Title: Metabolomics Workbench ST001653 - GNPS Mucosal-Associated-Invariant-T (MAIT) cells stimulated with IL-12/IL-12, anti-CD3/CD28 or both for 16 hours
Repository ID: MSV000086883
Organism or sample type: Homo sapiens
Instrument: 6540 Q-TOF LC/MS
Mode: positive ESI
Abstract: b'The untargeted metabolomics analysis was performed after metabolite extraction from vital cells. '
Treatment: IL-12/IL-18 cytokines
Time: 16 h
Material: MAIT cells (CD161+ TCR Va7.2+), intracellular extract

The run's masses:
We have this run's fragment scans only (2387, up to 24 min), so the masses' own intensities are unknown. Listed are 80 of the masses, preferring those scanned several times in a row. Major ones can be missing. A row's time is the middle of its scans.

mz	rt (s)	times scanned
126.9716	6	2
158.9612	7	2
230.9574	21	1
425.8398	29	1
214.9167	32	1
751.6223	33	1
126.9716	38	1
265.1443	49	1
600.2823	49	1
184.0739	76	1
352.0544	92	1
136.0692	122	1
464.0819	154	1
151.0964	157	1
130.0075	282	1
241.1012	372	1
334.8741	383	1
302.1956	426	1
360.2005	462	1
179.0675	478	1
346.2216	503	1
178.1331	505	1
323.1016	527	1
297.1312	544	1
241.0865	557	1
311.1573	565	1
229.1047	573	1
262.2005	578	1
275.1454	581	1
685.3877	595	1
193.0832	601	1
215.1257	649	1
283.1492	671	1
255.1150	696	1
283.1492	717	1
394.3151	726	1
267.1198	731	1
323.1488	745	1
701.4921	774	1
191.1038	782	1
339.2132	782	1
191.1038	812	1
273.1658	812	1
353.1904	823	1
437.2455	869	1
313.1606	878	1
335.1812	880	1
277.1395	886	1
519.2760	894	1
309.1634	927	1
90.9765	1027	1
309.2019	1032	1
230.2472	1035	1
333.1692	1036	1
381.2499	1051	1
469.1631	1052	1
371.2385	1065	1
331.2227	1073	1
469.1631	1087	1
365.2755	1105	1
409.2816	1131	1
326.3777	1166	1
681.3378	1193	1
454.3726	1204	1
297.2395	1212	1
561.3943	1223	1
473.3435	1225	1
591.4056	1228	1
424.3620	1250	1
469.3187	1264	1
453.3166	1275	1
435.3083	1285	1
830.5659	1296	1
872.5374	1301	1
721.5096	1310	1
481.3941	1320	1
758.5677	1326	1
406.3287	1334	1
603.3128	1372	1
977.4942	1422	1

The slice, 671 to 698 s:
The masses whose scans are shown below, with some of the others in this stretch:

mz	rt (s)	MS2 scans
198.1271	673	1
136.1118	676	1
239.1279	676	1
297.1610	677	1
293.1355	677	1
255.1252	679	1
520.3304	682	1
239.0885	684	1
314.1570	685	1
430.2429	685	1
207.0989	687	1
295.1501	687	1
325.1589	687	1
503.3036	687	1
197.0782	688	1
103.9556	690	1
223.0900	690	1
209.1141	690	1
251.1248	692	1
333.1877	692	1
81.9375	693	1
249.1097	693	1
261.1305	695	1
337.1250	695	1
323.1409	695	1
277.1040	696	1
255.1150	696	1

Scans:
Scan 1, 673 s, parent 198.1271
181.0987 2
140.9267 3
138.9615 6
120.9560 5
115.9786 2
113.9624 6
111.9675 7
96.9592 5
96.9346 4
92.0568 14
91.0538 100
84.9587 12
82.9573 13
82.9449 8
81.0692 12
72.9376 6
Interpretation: Composition C14H16N+; not identified further. Estimated probability 0.91. Likely class: Benzene and substituted derivatives.
Assigned peaks: 91.0538: C7H7+; 81.0692: C6H9+

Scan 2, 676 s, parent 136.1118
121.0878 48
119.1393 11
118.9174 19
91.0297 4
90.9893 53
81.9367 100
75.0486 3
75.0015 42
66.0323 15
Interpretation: Ion formula probably C9H14N+. Much of the strong signal is not assigned to this ion.

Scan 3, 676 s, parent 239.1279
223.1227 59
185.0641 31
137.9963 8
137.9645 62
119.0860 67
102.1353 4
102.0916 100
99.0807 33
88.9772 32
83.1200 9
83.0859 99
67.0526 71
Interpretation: No formula scored well. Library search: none.

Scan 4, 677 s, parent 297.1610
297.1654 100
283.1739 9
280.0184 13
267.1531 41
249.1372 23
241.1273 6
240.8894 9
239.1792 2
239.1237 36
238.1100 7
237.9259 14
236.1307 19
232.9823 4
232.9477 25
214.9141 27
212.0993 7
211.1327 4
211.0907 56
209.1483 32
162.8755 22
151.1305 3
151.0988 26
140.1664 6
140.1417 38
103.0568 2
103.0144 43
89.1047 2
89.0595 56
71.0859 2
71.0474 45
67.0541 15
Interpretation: No formula scored well. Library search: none.

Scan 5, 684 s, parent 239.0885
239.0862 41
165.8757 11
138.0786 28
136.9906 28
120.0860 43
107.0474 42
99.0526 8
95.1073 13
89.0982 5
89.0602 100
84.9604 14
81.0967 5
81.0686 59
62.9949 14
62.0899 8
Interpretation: Neutral losses: C5H8O4 to 107.0474. No formula scored well. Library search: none.

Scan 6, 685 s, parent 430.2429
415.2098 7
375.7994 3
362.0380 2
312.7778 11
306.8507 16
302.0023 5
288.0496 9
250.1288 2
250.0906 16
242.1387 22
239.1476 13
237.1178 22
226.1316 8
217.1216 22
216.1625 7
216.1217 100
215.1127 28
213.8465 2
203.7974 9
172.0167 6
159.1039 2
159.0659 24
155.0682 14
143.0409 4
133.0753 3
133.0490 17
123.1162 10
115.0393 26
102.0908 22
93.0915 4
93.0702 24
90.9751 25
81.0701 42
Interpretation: Ion formula probably C21H36NO8+. Estimated probability 0.57.
Assigned peaks: 250.0906: C9H16NO7+; 242.1387: C12H20NO4+; 239.1476: C10H23O6+; 217.1216: C14H17O2+; 216.1217: C10H18NO4+; 159.0659: C7H11O4+; 133.0490: C5H9O4+; 123.1162: C9H15+; 115.0393: C5H7O3+; 102.0908: C5H12NO+; 93.0702: C7H9+; 81.0701: C6H9+

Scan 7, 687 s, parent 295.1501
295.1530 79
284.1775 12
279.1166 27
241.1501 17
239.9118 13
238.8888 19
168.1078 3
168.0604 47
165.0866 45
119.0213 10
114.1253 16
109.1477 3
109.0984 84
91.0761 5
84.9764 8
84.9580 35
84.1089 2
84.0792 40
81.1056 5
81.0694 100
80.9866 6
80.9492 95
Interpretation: No formula scored well. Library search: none.

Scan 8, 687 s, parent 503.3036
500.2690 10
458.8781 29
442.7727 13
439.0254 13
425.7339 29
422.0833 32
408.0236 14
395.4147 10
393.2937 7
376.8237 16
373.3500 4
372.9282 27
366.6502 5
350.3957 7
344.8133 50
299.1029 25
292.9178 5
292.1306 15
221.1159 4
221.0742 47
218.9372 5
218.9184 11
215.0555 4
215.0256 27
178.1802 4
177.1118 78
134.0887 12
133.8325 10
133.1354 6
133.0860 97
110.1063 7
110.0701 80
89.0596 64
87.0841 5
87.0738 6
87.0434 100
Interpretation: Likely undecaethylene glycol, OCCOCCOCCOCCOCCOCCOCCOCCOCCOCCOCCO (C22H46O12, [M+H]+). Much of the strong signal is not assigned to this ion.

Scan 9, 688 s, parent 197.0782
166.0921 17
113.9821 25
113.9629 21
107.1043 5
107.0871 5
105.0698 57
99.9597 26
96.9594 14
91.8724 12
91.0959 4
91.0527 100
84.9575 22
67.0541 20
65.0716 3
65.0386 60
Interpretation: Ion formula probably C8H14NaO4+. Estimated probability 0.53.
Assigned peaks: 105.0698: C8H9+; 67.0541: C5H7+; 65.0386: C5H5+

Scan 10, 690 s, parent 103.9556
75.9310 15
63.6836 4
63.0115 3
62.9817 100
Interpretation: Likely inorganic or metal-containing ion. A better scan would help confirm this. Estimated probability 0.78.

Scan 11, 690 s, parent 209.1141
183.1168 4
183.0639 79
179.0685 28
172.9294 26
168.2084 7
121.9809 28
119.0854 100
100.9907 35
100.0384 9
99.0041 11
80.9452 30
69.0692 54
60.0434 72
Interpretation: Ion formula probably C10H18NaO3+. A better scan would help confirm this. Much of the strong signal is not assigned to this ion.

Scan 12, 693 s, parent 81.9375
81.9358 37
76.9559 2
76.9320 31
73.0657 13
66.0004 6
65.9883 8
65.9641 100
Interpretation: Likely inorganic or metal-containing ion. Estimated probability 0.65.

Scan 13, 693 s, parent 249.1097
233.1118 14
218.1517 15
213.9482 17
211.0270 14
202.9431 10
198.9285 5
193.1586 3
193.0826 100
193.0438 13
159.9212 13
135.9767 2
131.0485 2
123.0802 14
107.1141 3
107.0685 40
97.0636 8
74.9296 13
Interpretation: Ion formula probably C12H18NaO4+.

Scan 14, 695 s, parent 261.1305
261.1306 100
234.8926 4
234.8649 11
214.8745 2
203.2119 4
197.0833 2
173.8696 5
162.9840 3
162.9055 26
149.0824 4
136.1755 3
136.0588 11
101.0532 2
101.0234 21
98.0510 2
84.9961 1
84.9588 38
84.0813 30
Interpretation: No formula scored well. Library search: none.

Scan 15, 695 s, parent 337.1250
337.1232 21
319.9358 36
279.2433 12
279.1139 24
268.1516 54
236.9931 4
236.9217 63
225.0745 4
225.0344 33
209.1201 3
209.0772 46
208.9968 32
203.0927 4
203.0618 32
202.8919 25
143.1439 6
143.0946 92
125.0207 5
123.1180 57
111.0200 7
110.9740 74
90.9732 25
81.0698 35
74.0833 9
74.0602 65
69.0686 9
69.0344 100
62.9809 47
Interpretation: No formula scored well. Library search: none.

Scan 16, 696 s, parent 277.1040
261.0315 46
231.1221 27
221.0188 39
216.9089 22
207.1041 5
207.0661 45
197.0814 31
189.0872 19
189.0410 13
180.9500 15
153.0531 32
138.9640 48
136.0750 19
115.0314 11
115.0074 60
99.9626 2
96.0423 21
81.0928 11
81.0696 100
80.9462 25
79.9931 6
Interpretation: Ion formula probably C13H18NaO5+. A better scan would help confirm this.

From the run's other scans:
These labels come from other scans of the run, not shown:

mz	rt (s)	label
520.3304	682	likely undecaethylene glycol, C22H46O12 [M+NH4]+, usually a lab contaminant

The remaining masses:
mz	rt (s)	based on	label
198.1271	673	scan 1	C14H16N+
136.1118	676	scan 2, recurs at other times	tentatively C9H14N+ (the spectrum may be mixed) (perhaps background, or a peak's tail)
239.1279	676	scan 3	unknown
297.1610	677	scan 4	unknown
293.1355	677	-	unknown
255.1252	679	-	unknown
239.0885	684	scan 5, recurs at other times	unknown (perhaps background, or a peak's tail)
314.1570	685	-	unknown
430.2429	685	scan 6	tentatively C21H36NO8+
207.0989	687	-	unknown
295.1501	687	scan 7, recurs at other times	unknown (perhaps background, or a peak's tail)
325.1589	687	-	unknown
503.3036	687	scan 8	likely undecaethylene glycol, C22H46O12 [M+H]+ (the spectrum may be mixed), usually a lab contaminant
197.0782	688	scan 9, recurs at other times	tentatively C8H14NaO4+ (perhaps background, or a peak's tail)
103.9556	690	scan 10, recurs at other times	probably an inorganic or metal-containing ion (perhaps background, or a peak's tail)
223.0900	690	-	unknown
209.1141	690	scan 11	tentatively C10H18NaO3+ (the spectrum may be mixed)
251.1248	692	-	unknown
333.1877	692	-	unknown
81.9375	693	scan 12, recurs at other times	probably an inorganic or metal-containing ion (perhaps background, or a peak's tail)
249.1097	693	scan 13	tentatively C12H18NaO4+
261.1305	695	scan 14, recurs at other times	unknown (perhaps background, or a peak's tail)
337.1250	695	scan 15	unknown
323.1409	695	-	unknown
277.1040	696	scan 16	tentatively C13H18NaO5+
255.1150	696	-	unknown